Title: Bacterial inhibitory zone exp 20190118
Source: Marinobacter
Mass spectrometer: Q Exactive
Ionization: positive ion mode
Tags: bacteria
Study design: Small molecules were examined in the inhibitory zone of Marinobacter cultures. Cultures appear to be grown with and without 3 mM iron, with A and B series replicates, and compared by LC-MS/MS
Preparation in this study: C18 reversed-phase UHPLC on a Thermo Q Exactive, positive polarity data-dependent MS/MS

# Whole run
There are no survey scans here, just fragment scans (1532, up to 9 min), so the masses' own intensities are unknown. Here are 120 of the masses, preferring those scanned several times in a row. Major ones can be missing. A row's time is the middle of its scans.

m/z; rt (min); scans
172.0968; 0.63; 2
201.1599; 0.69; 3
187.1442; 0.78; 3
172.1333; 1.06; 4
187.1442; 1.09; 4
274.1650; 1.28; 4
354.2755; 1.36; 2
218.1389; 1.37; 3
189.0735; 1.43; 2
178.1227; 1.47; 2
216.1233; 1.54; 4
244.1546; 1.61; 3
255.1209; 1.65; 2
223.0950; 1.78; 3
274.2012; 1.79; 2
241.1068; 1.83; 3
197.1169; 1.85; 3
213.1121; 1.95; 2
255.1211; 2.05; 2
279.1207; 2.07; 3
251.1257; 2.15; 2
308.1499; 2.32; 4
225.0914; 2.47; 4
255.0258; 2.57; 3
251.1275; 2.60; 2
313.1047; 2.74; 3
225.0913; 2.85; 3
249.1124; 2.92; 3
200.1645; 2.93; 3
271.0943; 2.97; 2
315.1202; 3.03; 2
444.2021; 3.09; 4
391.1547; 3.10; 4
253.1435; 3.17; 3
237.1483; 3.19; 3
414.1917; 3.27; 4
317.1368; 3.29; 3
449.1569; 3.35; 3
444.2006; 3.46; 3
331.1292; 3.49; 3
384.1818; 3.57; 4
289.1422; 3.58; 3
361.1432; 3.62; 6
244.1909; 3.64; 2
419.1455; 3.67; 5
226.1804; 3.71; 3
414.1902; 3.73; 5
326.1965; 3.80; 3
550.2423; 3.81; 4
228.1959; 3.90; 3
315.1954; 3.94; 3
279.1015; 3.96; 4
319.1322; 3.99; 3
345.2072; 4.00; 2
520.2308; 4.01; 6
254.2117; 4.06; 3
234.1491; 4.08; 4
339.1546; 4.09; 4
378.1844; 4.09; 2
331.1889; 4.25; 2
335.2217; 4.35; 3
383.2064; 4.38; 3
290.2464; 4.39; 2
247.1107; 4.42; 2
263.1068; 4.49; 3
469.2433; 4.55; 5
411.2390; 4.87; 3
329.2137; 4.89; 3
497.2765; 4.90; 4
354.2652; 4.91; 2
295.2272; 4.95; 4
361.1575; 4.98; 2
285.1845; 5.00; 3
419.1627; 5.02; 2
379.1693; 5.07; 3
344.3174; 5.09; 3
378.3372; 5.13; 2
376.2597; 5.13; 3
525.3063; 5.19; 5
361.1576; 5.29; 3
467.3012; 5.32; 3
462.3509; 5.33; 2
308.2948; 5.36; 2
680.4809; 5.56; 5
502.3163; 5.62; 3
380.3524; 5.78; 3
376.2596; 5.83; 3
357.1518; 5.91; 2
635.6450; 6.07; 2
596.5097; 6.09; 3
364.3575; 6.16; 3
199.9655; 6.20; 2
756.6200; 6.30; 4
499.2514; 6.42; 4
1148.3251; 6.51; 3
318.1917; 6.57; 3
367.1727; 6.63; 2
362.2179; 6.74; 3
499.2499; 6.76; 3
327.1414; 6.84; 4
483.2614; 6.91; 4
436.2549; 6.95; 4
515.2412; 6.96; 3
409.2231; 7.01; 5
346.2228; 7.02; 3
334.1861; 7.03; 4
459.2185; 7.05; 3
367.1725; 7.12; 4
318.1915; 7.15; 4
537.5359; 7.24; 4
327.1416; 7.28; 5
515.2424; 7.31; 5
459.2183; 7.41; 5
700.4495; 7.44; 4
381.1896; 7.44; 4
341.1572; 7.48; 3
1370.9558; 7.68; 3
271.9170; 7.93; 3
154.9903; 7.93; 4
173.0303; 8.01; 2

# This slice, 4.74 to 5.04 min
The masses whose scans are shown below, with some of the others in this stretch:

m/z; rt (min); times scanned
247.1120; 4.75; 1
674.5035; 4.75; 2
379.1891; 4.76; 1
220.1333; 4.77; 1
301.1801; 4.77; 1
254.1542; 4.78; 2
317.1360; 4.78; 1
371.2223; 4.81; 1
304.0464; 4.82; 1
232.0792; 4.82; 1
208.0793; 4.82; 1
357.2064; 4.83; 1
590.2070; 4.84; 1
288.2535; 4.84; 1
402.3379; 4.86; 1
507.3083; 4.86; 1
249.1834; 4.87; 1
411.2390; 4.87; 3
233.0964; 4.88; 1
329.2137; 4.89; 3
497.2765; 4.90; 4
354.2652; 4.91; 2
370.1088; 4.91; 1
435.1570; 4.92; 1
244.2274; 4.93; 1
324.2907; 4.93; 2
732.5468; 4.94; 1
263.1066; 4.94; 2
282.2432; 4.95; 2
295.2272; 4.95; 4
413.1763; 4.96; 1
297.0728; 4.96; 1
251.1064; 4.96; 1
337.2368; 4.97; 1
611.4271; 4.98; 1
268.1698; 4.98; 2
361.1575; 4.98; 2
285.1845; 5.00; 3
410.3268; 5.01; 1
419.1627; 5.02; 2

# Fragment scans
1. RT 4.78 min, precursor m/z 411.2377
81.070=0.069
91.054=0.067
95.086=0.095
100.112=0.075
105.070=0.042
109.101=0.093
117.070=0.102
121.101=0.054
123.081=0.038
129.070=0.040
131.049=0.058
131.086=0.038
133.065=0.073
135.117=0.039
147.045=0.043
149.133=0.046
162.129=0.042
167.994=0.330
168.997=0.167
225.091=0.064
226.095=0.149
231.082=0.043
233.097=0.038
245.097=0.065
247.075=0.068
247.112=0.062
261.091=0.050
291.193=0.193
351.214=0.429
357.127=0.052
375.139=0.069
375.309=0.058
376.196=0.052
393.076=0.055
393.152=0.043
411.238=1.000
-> Neutral losses: C2H4O2 to 351.214. By mass alone: 162.129 C11H16N+, 149.133 C11H17+, 135.117 C10H15+, 131.086 C10H11+, 129.070 C10H9+, 121.101 C9H13+, 117.070 C9H9+, 109.101 C8H13+, 105.070 C8H9+, 100.112 C6H14N+, 95.086 C7H11+, 91.054 C7H7+, 81.070 C6H9+.

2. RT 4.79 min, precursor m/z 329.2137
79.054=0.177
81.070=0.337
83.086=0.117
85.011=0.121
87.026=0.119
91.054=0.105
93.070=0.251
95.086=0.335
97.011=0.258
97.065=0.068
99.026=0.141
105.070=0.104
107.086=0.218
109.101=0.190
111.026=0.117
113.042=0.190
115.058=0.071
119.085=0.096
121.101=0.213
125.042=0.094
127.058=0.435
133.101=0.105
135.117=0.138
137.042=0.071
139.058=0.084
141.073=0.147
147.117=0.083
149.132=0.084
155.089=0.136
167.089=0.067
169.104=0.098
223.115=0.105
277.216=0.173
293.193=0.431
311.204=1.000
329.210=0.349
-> Best ion formula, uncertain: C18H33O3S+. Estimated probability 0.76.
Peak formulas, by exact mass:
79.054 C6H7+
81.070 C6H9+
83.086 C6H11+
85.011 C4H5S+
87.026 C4H7S+
91.054 C7H7+
93.070 C7H9+
95.086 C7H11+
97.011 C5H5S+
97.065 C6H9O+
99.026 C5H7S+
105.070 C8H9+
107.086 C8H11+
109.101 C8H13+
111.026 C6H7S+
113.042 C6H9S+
115.058 C6H11S+
119.085 C9H11+
121.101 C9H13+
125.042 C7H9S+
127.058 C7H11S+
133.101 C10H13+
135.117 C10H15+
137.042 C8H9S+
139.058 C8H11S+
141.073 C8H13S+
147.117 C11H15+
149.132 C11H17+
155.089 C9H15S+
167.089 C10H15S+
169.104 C10H17S+
277.216 C18H29O2+
293.193 C18H29OS+ (2 H2O lost)
311.204 C18H31O2S+ (H2O lost)

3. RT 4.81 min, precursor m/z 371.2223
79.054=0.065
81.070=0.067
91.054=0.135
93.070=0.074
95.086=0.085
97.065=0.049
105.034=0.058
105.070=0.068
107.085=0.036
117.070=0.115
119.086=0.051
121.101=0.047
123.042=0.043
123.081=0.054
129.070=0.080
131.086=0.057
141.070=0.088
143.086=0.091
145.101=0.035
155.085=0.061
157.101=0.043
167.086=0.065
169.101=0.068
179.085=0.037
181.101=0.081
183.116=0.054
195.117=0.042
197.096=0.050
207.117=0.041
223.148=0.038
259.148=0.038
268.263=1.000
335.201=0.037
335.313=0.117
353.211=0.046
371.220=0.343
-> Best ion formula, uncertain: C23H31O4+. Much of the strong signal is not assigned to this ion.

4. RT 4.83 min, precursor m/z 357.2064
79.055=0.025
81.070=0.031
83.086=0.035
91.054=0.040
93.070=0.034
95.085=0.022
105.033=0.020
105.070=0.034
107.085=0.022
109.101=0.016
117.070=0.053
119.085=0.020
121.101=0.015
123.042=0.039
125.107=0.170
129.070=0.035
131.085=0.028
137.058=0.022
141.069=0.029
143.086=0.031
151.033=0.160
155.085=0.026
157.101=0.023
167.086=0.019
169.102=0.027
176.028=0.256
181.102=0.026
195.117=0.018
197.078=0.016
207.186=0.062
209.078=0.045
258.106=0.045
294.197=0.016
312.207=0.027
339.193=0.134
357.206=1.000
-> Best ion formula, uncertain: C22H29O4+. A better scan would help confirm this.

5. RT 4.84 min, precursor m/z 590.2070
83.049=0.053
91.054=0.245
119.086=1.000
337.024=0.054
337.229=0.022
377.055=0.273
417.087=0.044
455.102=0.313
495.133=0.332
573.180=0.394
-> Neutral losses: NH3 to 573.180. Tentative formulas, best first: C25H36NO15+, score 0.65; C26H40NO10S2+, score 0.10. The first would be C25H32O15 as [M+NH4]+. Assuming C25H36NO15+: assigned product ions: 573.180 C25H33O15+, 495.133 C19H27O15+, 455.102 C16H23O15+, 417.087 C13H21O15+, 377.055 C10H17O15+, 119.086 C9H11+, 91.054 C7H7+, 83.049 C5H7O+.

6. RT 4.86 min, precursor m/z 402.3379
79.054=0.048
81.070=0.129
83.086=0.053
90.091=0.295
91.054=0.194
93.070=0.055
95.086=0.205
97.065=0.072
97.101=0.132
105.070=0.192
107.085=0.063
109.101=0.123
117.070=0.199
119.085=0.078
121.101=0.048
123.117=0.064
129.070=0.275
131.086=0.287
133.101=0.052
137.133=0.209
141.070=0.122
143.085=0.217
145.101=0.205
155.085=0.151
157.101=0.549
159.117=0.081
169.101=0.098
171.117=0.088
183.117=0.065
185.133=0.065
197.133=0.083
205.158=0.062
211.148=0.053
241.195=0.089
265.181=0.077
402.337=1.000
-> Ion C26H44NO2+, likely [M+H]+ of C26H43NO2; structure open. Estimated probability 0.72.
Peak formulas, by exact mass:
79.054 C6H7+
81.070 C6H9+
83.086 C6H11+
90.091 C4H12NO+
91.054 C7H7+
93.070 C7H9+
95.086 C7H11+
97.065 C6H9O+
97.101 C7H13+
105.070 C8H9+
107.085 C8H11+
109.101 C8H13+
117.070 C9H9+
119.085 C9H11+
121.101 C9H13+
123.117 C9H15+
129.070 C10H9+
131.086 C10H11+
133.101 C10H13+
137.133 C10H17+
141.070 C11H9+
143.085 C11H11+
145.101 C11H13+
155.085 C12H11+
157.101 C12H13+
159.117 C12H15+
169.101 C13H13+
171.117 C13H15+
183.117 C14H15+
185.133 C14H17+
197.133 C15H17+
205.158 C14H21O+
211.148 C16H19+
241.195 C18H25+
402.337 C26H44NO2+ (precursor)

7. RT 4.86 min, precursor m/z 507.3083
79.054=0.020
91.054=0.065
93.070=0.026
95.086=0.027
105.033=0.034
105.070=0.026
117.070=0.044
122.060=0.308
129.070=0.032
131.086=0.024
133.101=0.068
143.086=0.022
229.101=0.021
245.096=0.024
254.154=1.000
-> By mass alone: 133.101 C10H13+, 91.054 C7H7+.

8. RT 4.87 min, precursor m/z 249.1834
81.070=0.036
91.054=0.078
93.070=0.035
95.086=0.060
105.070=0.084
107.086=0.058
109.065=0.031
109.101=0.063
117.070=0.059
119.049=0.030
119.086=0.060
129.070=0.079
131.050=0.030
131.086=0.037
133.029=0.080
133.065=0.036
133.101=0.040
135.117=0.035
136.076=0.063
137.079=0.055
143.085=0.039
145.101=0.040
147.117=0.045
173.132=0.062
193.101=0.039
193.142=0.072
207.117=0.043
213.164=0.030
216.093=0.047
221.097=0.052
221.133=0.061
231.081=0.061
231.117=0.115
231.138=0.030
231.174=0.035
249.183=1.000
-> Best ion formula, uncertain: C14H26NaO2+. Another ion of the same compound would help confirm this.

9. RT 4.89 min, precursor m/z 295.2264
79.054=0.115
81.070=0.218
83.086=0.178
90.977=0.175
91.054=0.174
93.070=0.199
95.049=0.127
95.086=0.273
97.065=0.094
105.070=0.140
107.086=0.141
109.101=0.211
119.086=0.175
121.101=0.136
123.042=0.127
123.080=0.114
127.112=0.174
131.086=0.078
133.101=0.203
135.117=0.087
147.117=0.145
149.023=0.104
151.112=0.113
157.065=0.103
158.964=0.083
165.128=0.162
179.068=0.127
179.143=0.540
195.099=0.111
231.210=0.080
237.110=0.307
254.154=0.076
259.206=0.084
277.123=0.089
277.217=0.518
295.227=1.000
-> Ion C18H31O3+, likely [M+H]+ of C18H30O3; structure open. Estimated probability 0.84.
Peak formulas, by exact mass:
79.054 C6H7+
81.070 C6H9+
83.086 C6H11+
91.054 C7H7+
93.070 C7H9+
95.049 C6H7O+
95.086 C7H11+
97.065 C6H9O+
105.070 C8H9+
107.086 C8H11+
109.101 C8H13+
119.086 C9H11+
121.101 C9H13+
123.080 C8H11O+
127.112 C8H15O+
131.086 C10H11+
133.101 C10H13+
135.117 C10H15+
147.117 C11H15+
151.112 C10H15O+
165.128 C11H17O+
179.143 C12H19O+
231.210 C17H27+ (CH2O2 + H2O lost)
259.206 C18H27O+ (2 H2O lost)
277.217 C18H29O2+ (H2O lost)
295.227 C18H31O3+ (precursor)

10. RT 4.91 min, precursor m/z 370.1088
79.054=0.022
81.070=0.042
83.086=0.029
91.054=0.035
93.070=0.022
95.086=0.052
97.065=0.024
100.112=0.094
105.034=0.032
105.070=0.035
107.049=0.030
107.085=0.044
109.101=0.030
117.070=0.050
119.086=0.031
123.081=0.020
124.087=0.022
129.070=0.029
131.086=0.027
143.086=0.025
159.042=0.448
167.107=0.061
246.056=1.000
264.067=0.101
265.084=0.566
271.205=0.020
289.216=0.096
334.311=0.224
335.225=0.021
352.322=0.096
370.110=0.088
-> By mass alone: 100.112 C6H14N+, 95.086 C7H11+.

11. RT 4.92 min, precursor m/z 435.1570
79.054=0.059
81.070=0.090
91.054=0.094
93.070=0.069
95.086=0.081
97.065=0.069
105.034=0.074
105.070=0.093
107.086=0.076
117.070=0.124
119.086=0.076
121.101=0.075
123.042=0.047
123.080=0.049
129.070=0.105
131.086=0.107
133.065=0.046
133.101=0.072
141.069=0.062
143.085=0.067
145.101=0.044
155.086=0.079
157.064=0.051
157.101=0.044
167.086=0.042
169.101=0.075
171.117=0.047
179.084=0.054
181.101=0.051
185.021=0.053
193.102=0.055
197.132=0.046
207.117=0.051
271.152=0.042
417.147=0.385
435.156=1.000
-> Best ion formula, uncertain: C27H24NaO4+. Another ion of the same compound would help confirm this. Estimated probability 0.60.
Peak formulas, by exact mass:
79.054 C6H7+
81.070 C6H9+
91.054 C7H7+
93.070 C7H9+
95.086 C7H11+
97.065 C6H9O+
105.034 C7H5O+
105.070 C8H9+
107.086 C8H11+
117.070 C9H9+
119.086 C9H11+
121.101 C9H13+
123.042 C5H8NaO2+
123.080 C8H11O+
129.070 C10H9+
131.086 C10H11+
133.065 C9H9O+
133.101 C10H13+
141.069 C11H9+
143.085 C11H11+
145.101 C11H13+
155.086 C12H11+
157.064 C11H9O+
157.101 C12H13+
167.086 C13H11+
169.101 C13H13+
171.117 C13H15+
181.101 C14H13+
185.021 C9H6NaO3+
193.102 C15H13+
197.132 C15H17+
417.147 C27H22NaO3+ (H2O lost)
435.156 C27H24NaO4+ (precursor)

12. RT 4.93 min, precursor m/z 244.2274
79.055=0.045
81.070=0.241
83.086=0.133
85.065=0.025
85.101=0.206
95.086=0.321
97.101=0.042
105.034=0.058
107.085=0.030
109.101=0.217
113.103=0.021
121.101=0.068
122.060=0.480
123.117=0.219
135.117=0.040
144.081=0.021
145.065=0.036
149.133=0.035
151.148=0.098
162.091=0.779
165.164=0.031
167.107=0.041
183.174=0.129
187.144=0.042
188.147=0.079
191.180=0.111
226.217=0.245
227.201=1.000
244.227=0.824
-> Tentatively N-lauroylethanolamine, CCCCCCCCCCCC(=O)NCCO or a related isomer (C14H29NO2, [M+H]+). Estimated probability 0.68.
Peak formulas, by exact mass:
79.055 C6H7+
81.070 C6H9+
83.086 C6H11+
85.101 C6H13+
95.086 C7H11+
97.101 C7H13+
109.101 C8H13+
121.101 C9H13+
123.117 C9H15+
151.148 C11H19+
183.174 C12H23O+ (C2H7NO lost)
191.180 C14H23+ (2 H2O + NH3 lost)
226.217 C14H28NO+ (H2O lost)
227.201 C14H27O2+ (NH3 lost)
244.227 C14H30NO2+ (precursor)

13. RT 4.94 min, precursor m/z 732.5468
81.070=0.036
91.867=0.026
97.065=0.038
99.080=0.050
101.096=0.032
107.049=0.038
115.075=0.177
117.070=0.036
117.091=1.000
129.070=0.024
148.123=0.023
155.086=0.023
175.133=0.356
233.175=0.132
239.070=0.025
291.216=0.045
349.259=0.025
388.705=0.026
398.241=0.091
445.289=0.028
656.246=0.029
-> [M+NH4]+ of C36H74O13, probably PPG (12), CC(O)COC(C)COC(C)COC(C)COC(C)COC(C)COC(C)COC(C)COC(C)COC(C)COC(C)COC(C)CO. Estimated probability 0.88. Likely class: Organooxygen compounds.
Candidates for C36H74O13 [M+NH4]+, with the chance of each:
PPG (12), CC(O)COC(C)COC(C)COC(C)COC(C)COC(C)COC(C)COC(C)COC(C)COC(C)COC(C)COC(C)CO: 0.88
none of these: 0.12
Peak formulas, by exact mass:
99.080 C6H11O+
115.075 C6H11O2+
117.091 C6H13O2+
175.133 C9H19O3+
233.175 C12H25O4+
291.216 C15H31O5+
398.241 C17H36NO9+

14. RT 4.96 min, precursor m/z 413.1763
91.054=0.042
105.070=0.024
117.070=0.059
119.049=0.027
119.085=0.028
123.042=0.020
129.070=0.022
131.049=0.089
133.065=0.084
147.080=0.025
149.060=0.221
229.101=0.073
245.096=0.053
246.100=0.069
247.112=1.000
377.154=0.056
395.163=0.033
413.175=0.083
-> Ion C27H25O4+, likely [M+H]+ of C27H24O4; structure open. Estimated probability 0.72.
Peak formulas, by exact mass:
91.054 C7H7+
117.070 C9H9+
131.049 C9H7O+
133.065 C9H9O+
149.060 C9H9O2+
229.101 C18H13+
245.096 C18H13O+
247.112 C18H15O+
377.154 C27H21O2+ (2 H2O lost)
413.175 C27H25O4+ (precursor)

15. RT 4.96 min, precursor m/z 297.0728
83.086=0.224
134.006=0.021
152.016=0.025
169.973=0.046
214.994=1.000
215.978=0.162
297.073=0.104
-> Tentatively N-cyclohexyl-1,3-benzothiazole-2-sulfonamide, O=S(=O)(NC1CCCCC1)c1nc2ccccc2s1 (C13H16N2O2S2, [M+H]+). Estimated probability 0.58.
Candidates for C13H16N2O2S2 [M+H]+, with the chance of each:
N-cyclohexyl-1,3-benzothiazole-2-sulfonamide, O=S(=O)(NC1CCCCC1)c1nc2ccccc2s1: 0.58
none of these: 0.42
Peak formulas, by exact mass:
83.086 C6H11+
169.973 C6H4NOS2+
214.994 C7H7N2O2S2+ (C6H10 lost)
297.073 C13H17N2O2S2+ (precursor)

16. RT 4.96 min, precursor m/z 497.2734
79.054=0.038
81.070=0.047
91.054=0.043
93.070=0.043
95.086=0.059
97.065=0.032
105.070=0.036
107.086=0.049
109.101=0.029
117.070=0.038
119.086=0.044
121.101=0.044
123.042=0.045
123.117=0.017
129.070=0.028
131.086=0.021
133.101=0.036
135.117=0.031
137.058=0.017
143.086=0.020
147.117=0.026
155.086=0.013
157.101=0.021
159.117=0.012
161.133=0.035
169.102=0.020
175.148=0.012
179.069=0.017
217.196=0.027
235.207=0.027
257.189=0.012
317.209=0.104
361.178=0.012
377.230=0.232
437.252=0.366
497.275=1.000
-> Neutral losses: C2H4O2 to 437.252, C6H12O6 to 317.209. By mass alone: 169.102 C13H13+, 161.133 C12H17+, 157.101 C12H13+, 147.117 C11H15+, 143.086 C11H11+, 135.117 C10H15+, 133.101 C10H13+, 131.086 C10H11+, 129.070 C10H9+, 119.086 C9H11+, 109.101 C8H13+, 107.086 C8H11+, 105.070 C8H9+, 95.086 C7H11+, 81.070 C6H9+, 79.054 C6H7+. Tentative formulas, best first: C26H41O9+, score 0.30; C24H42NaO9+, score 0.08.

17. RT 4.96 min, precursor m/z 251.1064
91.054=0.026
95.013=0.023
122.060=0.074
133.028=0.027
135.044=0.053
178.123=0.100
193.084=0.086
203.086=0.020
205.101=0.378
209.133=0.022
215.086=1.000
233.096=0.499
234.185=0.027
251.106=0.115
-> Ion C17H15O2+, likely [M+H]+ of C17H14O2; structure open. Estimated probability 0.77.
Candidates for C17H14O2 [M+H]+, with the chance of each:
spiro[1,2-dihydroindene-3,3'-4H-isochromene]-1'-one, O=C1OC2(CCc3ccccc32)Cc2ccccc21: 0.12
3-[(E)-2-phenylethenyl]-3,4-dihydroisochromen-1-one, O=C1OC(C=Cc2ccccc2)Cc2ccccc21: 0.03
O=C1OC2(Cc3ccccc3C2)Cc2ccccc21 (in silico): 0.03
none of these: 0.82
Peak formulas, by exact mass:
135.044 C8H7O2+
205.101 C16H13+ (CH2O2 lost)
215.086 C17H11+ (2 H2O lost)
233.096 C17H13O+ (H2O lost)
251.106 C17H15O2+ (precursor)

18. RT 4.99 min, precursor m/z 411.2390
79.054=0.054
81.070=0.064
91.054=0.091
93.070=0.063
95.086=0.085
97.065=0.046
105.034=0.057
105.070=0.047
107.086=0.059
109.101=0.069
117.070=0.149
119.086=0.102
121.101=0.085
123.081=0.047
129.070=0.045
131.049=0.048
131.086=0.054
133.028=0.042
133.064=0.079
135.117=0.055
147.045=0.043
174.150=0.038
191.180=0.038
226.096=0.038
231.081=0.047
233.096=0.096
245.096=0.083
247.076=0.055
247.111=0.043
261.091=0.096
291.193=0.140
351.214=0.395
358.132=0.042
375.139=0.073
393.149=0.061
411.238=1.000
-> By mass alone: 135.117 C10H15+, 131.086 C10H11+, 129.070 C10H9+, 119.086 C9H11+, 117.070 C9H9+, 109.101 C8H13+, 107.086 C8H11+, 95.086 C7H11+, 93.070 C7H9+, 91.054 C7H7+, 81.070 C6H9+, 79.054 C6H7+.

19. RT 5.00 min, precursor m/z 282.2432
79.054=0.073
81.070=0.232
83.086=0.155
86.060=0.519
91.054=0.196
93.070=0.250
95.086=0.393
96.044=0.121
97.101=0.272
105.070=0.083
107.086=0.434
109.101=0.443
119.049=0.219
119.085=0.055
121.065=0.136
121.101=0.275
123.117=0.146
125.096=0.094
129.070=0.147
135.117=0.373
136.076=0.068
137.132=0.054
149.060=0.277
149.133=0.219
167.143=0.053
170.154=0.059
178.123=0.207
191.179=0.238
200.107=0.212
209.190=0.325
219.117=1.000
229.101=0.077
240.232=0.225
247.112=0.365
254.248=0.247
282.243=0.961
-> Composition C17H32NO2+; not identified further. Estimated probability 0.99.
Peak formulas, by exact mass:
79.054 C6H7+
81.070 C6H9+
83.086 C6H11+
86.060 C4H8NO+
91.054 C7H7+
93.070 C7H9+
95.086 C7H11+
96.044 C5H6NO+
97.101 C7H13+
105.070 C8H9+
107.086 C8H11+
109.101 C8H13+
119.049 C8H7O+
119.085 C9H11+
121.065 C8H9O+
121.101 C9H13+
123.117 C9H15+
125.096 C8H13O+
129.070 C10H9+
135.117 C10H15+
136.076 C8H10NO+
137.132 C10H17+
149.133 C11H17+
167.143 C11H19O+
170.154 C10H20NO+
191.179 C14H23+ (C3H9NO2 lost)
209.190 C14H25O+ (C3H7NO lost)
240.232 C15H30NO+ (C2H2O lost)
254.248 C16H32NO+ (CO lost)
282.243 C17H32NO2+ (precursor)

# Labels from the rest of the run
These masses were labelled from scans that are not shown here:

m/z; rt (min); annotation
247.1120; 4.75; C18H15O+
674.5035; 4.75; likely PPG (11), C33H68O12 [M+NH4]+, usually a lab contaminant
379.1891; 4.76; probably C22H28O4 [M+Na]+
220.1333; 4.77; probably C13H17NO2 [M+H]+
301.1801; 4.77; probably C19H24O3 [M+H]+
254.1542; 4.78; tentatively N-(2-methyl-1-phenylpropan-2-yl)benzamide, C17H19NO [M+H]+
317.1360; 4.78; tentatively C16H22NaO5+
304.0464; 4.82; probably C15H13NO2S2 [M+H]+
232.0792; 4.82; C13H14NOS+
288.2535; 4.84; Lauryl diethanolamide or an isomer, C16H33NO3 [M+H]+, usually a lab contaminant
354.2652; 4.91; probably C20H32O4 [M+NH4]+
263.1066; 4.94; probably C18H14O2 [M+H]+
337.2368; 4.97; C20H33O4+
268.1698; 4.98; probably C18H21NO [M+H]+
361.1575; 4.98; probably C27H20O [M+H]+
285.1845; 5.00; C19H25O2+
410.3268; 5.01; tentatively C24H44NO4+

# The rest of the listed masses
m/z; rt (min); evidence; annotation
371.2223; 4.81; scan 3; tentatively C23H31O4+ (the spectrum may be mixed)
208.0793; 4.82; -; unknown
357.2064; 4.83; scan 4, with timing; probably [M+H]+ of the molecule that gives 379.1891 (C22H28O4)
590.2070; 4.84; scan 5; unknown
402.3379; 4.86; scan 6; probably C26H43NO2 [M+H]+
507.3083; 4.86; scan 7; unknown
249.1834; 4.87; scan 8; tentatively C14H26NaO2+
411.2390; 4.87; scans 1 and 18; unknown
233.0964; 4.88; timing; probably [M+H-H2O]+ of the molecule that gives 251.1064 (C17H14O2)
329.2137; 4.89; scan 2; tentatively C18H33O3S+
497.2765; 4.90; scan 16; unknown
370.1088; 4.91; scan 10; unknown
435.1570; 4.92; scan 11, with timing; probably [M+Na]+ of the molecule that gives 413.1763 (C27H24O4)
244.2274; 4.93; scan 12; tentatively N-lauroylethanolamine or an isomer, C14H29NO2 [M+H]+
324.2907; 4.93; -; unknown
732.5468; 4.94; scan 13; likely PPG (12), C36H74O13 [M+NH4]+, usually a lab contaminant
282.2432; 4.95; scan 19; C17H32NO2+
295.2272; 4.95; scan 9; probably C18H30O3 [M+H]+
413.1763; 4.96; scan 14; probably C27H24O4 [M+H]+
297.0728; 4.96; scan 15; tentatively N-cyclohexyl-1,3-benzothiazole-2-sulfonamide, C13H16N2O2S2 [M+H]+, usually a lab contaminant
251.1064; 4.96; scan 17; probably C17H14O2 [M+H]+
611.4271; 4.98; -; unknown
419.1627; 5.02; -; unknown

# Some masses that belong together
- At 4.76 min, 2 masses probably come from one molecule, C22H28O4: 379.1891 [M+Na]+ and 357.2064 [M+H]+.
- At 4.96 min, 2 masses probably come from one molecule, C27H24O4: 413.1763 [M+H]+ and 435.1570 [M+Na]+.
- At 4.96 min, 2 masses probably come from one molecule, C17H14O2: 251.1064 [M+H]+ and 233.0964 [M+H-H2O]+.